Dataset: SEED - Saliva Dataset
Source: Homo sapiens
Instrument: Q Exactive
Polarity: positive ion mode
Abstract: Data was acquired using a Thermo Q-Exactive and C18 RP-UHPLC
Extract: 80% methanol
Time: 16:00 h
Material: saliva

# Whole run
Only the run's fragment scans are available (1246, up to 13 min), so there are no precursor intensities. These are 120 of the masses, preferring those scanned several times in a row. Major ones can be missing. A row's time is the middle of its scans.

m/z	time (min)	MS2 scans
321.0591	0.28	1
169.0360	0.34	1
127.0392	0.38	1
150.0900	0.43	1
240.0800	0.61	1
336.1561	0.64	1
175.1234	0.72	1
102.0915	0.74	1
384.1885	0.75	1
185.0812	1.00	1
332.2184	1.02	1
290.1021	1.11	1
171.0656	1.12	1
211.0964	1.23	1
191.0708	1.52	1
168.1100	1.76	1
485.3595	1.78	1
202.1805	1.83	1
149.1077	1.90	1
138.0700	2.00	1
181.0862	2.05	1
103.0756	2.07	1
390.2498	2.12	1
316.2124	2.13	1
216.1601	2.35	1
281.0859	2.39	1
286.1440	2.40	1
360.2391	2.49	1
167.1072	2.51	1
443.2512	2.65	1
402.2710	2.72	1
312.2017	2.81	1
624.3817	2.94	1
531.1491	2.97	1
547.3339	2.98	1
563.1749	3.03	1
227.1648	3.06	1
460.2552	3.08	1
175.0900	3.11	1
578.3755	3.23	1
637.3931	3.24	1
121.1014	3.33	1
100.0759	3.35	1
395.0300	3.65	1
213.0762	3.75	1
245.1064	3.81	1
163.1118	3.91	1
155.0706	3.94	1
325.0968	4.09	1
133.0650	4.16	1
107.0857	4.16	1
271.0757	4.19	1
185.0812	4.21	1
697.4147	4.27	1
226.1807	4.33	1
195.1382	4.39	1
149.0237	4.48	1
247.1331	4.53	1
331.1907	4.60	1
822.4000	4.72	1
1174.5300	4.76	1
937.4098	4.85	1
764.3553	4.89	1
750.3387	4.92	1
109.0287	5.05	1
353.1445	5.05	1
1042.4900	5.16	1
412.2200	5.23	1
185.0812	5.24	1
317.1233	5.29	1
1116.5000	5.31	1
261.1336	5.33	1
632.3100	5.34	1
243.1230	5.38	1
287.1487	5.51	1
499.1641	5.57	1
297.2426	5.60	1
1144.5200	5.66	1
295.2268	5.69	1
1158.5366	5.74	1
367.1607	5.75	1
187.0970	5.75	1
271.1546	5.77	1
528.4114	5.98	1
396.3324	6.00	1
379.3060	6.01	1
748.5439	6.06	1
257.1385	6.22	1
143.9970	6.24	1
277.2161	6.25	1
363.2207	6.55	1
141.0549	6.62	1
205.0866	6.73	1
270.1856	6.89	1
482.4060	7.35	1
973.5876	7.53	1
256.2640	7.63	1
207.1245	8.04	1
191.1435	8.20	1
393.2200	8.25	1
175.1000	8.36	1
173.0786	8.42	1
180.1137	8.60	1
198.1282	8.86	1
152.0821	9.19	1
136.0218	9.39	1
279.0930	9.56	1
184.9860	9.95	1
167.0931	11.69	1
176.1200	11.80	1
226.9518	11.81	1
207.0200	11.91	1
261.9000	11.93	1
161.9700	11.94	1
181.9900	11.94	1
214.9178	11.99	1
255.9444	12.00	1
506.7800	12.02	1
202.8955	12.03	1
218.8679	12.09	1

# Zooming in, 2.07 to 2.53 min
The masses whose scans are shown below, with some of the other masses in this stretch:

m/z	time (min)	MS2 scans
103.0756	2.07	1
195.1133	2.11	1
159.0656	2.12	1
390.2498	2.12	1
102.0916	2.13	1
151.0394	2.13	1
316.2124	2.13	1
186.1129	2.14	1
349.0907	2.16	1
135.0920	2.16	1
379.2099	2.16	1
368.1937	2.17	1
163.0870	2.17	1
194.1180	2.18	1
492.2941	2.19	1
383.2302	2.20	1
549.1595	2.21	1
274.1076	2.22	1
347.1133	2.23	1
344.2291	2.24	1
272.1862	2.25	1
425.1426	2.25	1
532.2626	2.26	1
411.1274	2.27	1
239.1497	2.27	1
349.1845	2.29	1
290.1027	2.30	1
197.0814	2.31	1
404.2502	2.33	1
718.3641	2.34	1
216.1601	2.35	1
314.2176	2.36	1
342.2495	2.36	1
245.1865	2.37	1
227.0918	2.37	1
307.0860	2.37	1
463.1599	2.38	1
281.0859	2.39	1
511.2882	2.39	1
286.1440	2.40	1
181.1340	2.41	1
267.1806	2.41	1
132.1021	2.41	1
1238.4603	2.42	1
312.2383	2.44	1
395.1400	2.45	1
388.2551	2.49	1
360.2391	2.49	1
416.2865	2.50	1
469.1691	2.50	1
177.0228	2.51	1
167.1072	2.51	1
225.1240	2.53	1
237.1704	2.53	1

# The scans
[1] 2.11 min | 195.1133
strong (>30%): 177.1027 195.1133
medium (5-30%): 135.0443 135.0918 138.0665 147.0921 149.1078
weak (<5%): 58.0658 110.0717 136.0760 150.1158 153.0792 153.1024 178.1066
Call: Likely formula C10H14N2O2 ([M+H]+, ion C10H15N2O2+).
Annotated peaks:
- 58.0658 C3H8N+
- 135.0443 C8H7O2+ loss of C2H8N2
- 135.0918 C8H11N2+ loss of C2H4O2
- 136.0760 C8H10NO+ loss of C2H5NO
- 147.0921 C9H11N2+ loss of CH4O2
- 149.1078 C9H13N2+ loss of CH2O2
- 153.1024 C8H13N2O+ loss of C2H2O
- 177.1027 C10H13N2O+ loss of H2O
- 195.1133 precursor

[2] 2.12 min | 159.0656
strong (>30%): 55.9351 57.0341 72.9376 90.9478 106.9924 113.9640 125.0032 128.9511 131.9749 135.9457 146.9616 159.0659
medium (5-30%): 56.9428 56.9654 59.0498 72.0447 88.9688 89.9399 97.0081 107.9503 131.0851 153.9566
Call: Best ion formula, uncertain: C7H11O4+. Some main peaks are unassigned, so the spectrum may be mixed.

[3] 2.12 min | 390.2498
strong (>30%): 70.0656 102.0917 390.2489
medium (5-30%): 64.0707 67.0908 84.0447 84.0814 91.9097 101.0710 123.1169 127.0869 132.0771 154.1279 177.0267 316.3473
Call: Best ion formula, uncertain: C19H36NO7+. This scan alone may not settle the call.
Annotated peaks:
- 70.0656 C4H8N+
- 84.0447 C4H6NO+
- 84.0814 C5H10N+
- 102.0917 C5H12NO+
- 123.1169 C9H15+
- 390.2489 precursor

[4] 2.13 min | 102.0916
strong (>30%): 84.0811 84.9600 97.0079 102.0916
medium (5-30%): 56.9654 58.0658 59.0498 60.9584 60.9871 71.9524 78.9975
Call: Ion formula C5H12NO+; adduct and structure open. Some main peaks are unassigned, so the spectrum may be mixed.

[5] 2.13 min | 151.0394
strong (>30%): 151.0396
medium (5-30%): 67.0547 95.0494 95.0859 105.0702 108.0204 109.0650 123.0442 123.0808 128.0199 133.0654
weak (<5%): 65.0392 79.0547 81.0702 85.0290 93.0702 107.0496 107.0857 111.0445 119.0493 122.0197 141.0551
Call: Ion formula C8H7O3+; adduct and structure open.

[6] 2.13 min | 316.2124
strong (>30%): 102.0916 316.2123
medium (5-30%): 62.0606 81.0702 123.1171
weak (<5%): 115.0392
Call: Likely formula C16H29NO5 ([M+H]+, ion C16H30NO5+). Class: Fatty Acyls.
Chance of each structure for C16H29NO5 [M+H]+:
- COC(=O)CCC(=O)OCCN1C(C)(C)CC(O)CC1(C)C 0.11
- CC1(C)CC(OC(=O)CCCC(=O)O)CC(C)(C)N1CCO (in silico) 0.03
- COC(=O)CCC(=O)OC1CC(C)(C)N(CCO)C(C)(C)C1 (in silico) 0.03
- other 0.83
Annotated peaks:
- 62.0606 C2H8NO+
- 81.0702 C6H9+
- 102.0916 C5H12NO+
- 115.0392 C5H7O3+
- 123.1171 C9H15+
- 316.2123 precursor

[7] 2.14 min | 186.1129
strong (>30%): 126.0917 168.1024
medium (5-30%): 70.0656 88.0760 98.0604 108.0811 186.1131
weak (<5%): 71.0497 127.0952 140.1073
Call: Ion formula C9H16NO3+; adduct and structure open.
Annotated peaks:
- 70.0656 C4H8N+
- 71.0497 C4H7O+
- 88.0760 C4H10NO+ loss of C5H6O2
- 98.0604 C5H8NO+ loss of C4H8O2
- 108.0811 C7H10N+ loss of C2H6O3
- 126.0917 C7H12NO+ loss of C2H4O2
- 140.1073 C8H14NO+ loss of CH2O2
- 168.1024 C9H14NO2+ loss of H2O
- 186.1131 precursor

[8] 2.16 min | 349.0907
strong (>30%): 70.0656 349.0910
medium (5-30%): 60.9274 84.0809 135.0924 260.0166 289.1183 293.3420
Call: Small ions: 135.0924 C8H11N2+, 84.0809 C5H10N+, 70.0656 C4H8N+. Commonly read as 84.0809 (lysine or pipecolate immonium), 70.0656 (proline immonium), though other structures fit. Formula: undetermined. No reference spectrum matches.

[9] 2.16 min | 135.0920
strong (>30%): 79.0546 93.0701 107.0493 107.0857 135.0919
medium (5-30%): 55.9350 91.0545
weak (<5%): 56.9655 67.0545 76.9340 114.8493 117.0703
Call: Ion formula C8H11N2+; adduct and structure open.
Annotated peaks:
- 67.0545 C5H7+ loss of C3H4N2
- 79.0546 C6H7+ loss of C2H4N2
- 91.0545 C7H7+ loss of CH4N2
- 93.0701 C7H9+ loss of CH2N2
- 135.0919 precursor

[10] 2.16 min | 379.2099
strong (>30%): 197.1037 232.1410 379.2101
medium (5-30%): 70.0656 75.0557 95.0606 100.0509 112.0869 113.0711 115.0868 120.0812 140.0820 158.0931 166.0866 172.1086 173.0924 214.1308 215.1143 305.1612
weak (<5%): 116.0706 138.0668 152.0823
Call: [M+H]+ of C17H26N6O4; probably Gly-Arg-Phe, NCC(=O)NC(CCCN=C(N)N)C(=O)NC(Cc1ccccc1)C(=O)O or a near isomer. Class: Polypeptides.
Annotated peaks:
- 70.0656 C4H8N+
- 75.0557 C2H7N2O+
- 95.0606 C5H7N2+
- 100.0509 C3H6N3O+
- 112.0869 C5H10N3+
- 113.0711 C5H9N2O+
- 115.0868 C5H11N2O+
- 116.0706 C5H10NO2+
- 120.0812 C8H10N+
- 138.0668 C6H8N3O+
- 140.0820 C6H10N3O+
- 152.0823 C7H10N3O+
- 158.0931 C6H12N3O2+
- 166.0866 C9H12NO2+
- 172.1086 C7H14N3O2+
- 173.0924 C7H13N2O3+
- 197.1037 C8H13N4O2+
- 214.1308 C8H16N5O2+
- 215.1143 C8H15N4O3+
- 232.1410 C8H18N5O3+
- 305.1612 C15H21N4O3+ loss of C2H6N2O
- 379.2101 precursor

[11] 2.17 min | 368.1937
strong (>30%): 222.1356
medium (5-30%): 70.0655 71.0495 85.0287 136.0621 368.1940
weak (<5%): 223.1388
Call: Best ion formula, uncertain: C16H26N5O5+.
Annotated peaks:
- 70.0655 C4H8N+
- 71.0495 C4H7O+
- 85.0287 C4H5O2+
- 136.0621 C5H6N5+
- 222.1356 C10H16N5O+
- 368.1940 precursor

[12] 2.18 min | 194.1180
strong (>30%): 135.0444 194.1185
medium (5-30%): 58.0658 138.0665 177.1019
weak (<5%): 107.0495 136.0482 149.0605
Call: [M]+ of C11H16NO2; best candidate, uncertain: (4-carboxyphenyl)methyl-trimethylazanium, C[N+](C)(C)Cc1ccc(C(=O)O)cc1.
Chance of each structure for C11H16NO2 [M]+:
- (4-carboxyphenyl)methyl-trimethylazanium, C[N+](C)(C)Cc1ccc(C(=O)O)cc1 0.55
- (3-carboxyphenyl)methyl-trimethylazanium, C[N+](C)(C)Cc1cccc(C(=O)O)c1 0.06
- other 0.39
Annotated peaks:
- 58.0658 C3H8N+
- 107.0495 C7H7O+ loss of C4H9NO
- 135.0444 C8H7O2+ loss of C3H9N
- 149.0605 C9H9O2+ loss of C2H7N
- 194.1185 precursor

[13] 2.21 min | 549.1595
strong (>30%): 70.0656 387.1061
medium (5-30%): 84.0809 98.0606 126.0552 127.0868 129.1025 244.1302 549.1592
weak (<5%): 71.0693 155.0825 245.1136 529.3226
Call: Losses from the precursor: C6H10O5 to 387.1061. Small ions: 129.1025 C6H13N2O+, 127.0868 C6H11N2O+, 126.0552 C6H8NO2+, 98.0606 C5H8NO+, 84.0809 C5H10N+, 70.0656 C4H8N+. Commonly read as 70.0656 (proline immonium), though other structures fit. Formula: undetermined. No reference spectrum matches.

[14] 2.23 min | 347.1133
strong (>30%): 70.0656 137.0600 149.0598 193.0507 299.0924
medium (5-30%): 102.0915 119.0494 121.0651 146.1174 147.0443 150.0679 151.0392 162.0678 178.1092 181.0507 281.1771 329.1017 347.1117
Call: Small ions: 121.0651 C8H9O+, 102.0915 C5H12NO+, 70.0656 C4H8N+. Commonly read as 70.0656 (proline immonium), though other structures fit. Formula: undetermined. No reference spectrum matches.

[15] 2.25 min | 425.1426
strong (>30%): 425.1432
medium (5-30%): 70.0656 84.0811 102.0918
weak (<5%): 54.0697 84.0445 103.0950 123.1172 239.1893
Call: Small ions: 123.1172 C9H15+, 102.0918 C5H12NO+, 84.0811 C5H10N+, 84.0445 C4H6NO+, 70.0656 C4H8N+. Commonly read as 84.0811 (lysine or pipecolate immonium), 84.0445 (glutamate or glutamine fragment), 70.0656 (proline immonium), though other structures fit. Tentative formulas, best first: C15H25N2O12+, score 0.09. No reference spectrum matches.

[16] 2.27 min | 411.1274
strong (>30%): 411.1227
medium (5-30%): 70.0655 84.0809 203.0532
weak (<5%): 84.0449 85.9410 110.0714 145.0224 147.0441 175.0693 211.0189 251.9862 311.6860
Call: Small ions: 110.0714 C5H8N3+, 84.0809 C5H10N+, 84.0449 C4H6NO+, 70.0655 C4H8N+. Commonly read as 84.0809 (lysine or pipecolate immonium), 84.0449 (glutamate or glutamine fragment), 70.0655 (proline immonium), though other structures fit. Formula: undetermined. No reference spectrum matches.

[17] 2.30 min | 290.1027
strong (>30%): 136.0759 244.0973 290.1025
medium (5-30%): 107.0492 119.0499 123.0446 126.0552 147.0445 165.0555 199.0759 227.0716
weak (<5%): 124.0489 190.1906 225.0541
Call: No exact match. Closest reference: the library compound, O=C(O)C(Cc1ccc(O)cc1)NC(Cc1ccc(O)cc1)C(=O)O ([M+H]+ 346.1285), shifted by -56.0262 (-C3H4O). 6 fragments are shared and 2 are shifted. Formula C15H15NO5, [M+H]+. The scaffold is a hypothesis.
Annotated peaks:
- 107.0492 C7H7O+
- 119.0499 C8H7O+
- 123.0446 C7H7O2+
- 126.0552 C6H8NO2+
- 136.0759 C8H10NO+
- 147.0445 C9H7O2+
- 165.0555 C9H9O3+
- 244.0973 C14H14NO3+ loss of CH2O2
- 290.1025 precursor

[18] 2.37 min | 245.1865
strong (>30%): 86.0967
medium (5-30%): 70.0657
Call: Likely formula C12H24N2O3 ([M+H]+, ion C12H25N2O3+). Class: Carboxylic acids and derivatives.
Chance of each structure for C12H24N2O3 [M+H]+:
- CCN(CC)CCC(=O)NC(C(=O)O)C(C)C (in silico) 0.07
- Leucylleucine, CC(C)CC(N)C(=O)NC(CC(C)C)C(=O)O 0.07
- H-Leu-Ile-OH, CCC(C)C(NC(=O)C(N)CC(C)C)C(=O)O 0.05
- H-Ile-Leu-OH, CCC(C)C(N)C(=O)NC(CC(C)C)C(=O)O 0.03
- other 0.78
Annotated peaks:
- 70.0657 C4H8N+
- 86.0967 C5H12N+

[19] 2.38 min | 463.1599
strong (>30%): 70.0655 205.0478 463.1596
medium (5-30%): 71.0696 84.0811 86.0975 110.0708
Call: Small ions: 110.0708 C5H8N3+, 84.0811 C5H10N+, 70.0655 C4H8N+. Commonly read as 70.0655 (proline immonium), though other structures fit. Tentative formulas, best first: C17H28N4O9P+, score 0.17. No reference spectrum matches.

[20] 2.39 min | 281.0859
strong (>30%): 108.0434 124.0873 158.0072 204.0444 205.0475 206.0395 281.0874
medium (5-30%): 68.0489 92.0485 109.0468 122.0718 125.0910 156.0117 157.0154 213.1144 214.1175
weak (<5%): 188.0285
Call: Small ions: 124.0873 C6H10N3+, 68.0489 C4H6N+. Formula: undetermined. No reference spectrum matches.

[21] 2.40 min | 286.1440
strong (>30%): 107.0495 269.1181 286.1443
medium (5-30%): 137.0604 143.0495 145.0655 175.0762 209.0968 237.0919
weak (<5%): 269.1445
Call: Putatively Coclaurine (C17H19NO3, [M+H]+): COc1cc2c(cc1O)C(Cc1ccc(O)cc1)NCC2. Class: Isoquinolines and derivatives.
Annotated peaks:
- 107.0495 C7H7O+ hydroxybenzyl
- 137.0604 C8H9O2+
- 143.0495 C10H7O+
- 145.0655 C10H9O+
- 175.0762 C11H11O2+
- 209.0968 C15H13O+ loss of C2H7NO2
- 237.0919 C16H13O2+
- 269.1181 C17H17O3+ loss of NH3
- 286.1443 precursor

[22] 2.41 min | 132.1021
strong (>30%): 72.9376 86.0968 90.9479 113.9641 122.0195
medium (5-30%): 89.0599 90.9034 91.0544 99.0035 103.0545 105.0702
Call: Likely formula C6H13NO2 ([M+H]+, ion C6H14NO2+). Some main peaks are unassigned, so the spectrum may be mixed.

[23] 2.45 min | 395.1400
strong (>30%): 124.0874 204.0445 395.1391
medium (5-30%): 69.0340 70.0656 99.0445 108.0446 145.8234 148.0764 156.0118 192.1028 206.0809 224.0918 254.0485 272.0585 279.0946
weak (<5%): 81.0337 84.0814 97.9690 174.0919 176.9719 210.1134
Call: Likely formula C17H22N4O5S ([M+H]+, ion C17H23N4O5S+). Class: Benzene and substituted derivatives.
Annotated peaks:
- 69.0340 C4H5O+
- 70.0656 C4H8N+
- 81.0337 C5H5O+
- 84.0814 C5H10N+
- 97.9690 C3NOS+
- 99.0445 C5H7O2+
- 108.0446 C6H6NO+
- 124.0874 C6H10N3+
- 148.0764 C9H10NO+
- 156.0118 C6H6NO2S+
- 174.0919 C11H12NO+
- 192.1028 C11H14NO2+
- 206.0809 C11H12NO3+
- 210.1134 C11H16NO3+
- 224.0918 C11H14NO4+
- 254.0485 C11H12NO4S+
- 272.0585 C11H14NO5S+
- 395.1391 precursor

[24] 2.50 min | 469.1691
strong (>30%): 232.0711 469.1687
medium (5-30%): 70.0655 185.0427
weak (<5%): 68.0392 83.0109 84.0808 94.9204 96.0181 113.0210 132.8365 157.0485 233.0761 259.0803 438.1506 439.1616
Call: Small ions: 84.0808 C5H10N+, 70.0655 C4H8N+. Commonly read as 70.0655 (proline immonium), though other structures fit. Formula: undetermined. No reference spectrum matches.

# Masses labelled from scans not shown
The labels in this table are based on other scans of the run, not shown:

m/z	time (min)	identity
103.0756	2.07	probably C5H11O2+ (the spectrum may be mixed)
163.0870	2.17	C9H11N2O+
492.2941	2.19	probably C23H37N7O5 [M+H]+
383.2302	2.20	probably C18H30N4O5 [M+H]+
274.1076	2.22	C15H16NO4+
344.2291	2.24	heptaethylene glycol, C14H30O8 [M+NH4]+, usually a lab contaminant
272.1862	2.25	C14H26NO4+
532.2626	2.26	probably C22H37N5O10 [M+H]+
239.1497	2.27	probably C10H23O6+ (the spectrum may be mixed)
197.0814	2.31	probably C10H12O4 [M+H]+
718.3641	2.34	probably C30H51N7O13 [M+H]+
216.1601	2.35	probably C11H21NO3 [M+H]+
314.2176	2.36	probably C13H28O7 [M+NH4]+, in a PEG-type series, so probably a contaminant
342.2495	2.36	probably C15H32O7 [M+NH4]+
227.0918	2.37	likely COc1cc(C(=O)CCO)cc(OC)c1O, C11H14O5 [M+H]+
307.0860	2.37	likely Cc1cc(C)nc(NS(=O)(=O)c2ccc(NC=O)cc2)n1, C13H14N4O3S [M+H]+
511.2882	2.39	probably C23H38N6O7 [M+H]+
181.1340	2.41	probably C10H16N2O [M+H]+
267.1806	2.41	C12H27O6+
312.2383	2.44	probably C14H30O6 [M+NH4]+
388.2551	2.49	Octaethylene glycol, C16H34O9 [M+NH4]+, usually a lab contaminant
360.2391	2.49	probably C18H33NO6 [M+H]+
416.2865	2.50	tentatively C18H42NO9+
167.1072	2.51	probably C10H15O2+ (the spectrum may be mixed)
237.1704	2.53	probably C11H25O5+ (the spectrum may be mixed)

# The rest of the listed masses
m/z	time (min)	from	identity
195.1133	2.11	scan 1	probably C10H14N2O2 [M+H]+
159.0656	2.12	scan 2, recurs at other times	tentatively C7H11O4+ (the spectrum may be mixed) (perhaps background, or a peak's tail)
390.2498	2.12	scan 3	tentatively C19H36NO7+
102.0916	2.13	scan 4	probably C5H12NO+ (the spectrum may be mixed)
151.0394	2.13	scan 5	probably C8H7O3+
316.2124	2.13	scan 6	probably C16H29NO5 [M+H]+
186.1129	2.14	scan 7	C9H16NO3+
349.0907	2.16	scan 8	unlabelled
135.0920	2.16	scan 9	C8H11N2+
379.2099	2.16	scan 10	likely Gly-Arg-Phe or an isomer, C17H26N6O4 [M+H]+
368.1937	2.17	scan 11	tentatively C16H26N5O5+
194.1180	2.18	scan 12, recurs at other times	tentatively (4-carboxyphenyl)methyl-trimethylazanium, C11H16NO2 [M]+, usually a lab contaminant (perhaps background, or a peak's tail)
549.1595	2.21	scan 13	unlabelled
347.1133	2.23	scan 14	unlabelled
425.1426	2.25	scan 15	unlabelled
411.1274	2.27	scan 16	unlabelled
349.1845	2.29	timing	probably [M+Na]+ of the molecule that gives 344.2291 (heptaethylene glycol), usually a lab contaminant
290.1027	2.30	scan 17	probably C15H15NO5 [M+H]+
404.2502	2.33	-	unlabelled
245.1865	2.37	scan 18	probably C12H24N2O3 [M+H]+
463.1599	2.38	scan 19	unlabelled
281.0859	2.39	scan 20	unlabelled
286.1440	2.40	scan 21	putatively Coclaurine, C17H19NO3 [M+H]+
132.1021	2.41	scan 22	probably C6H13NO2 [M+H]+ (the spectrum may be mixed)
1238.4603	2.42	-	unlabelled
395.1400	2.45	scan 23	probably C17H22N4O5S [M+H]+
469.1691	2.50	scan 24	unlabelled
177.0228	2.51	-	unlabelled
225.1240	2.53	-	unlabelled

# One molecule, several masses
- At 2.24 min, 2 masses probably come from one molecule, heptaethylene glycol (C14H30O8), usually a lab contaminant: 344.2291 [M+NH4]+ and 349.1845 [M+Na]+.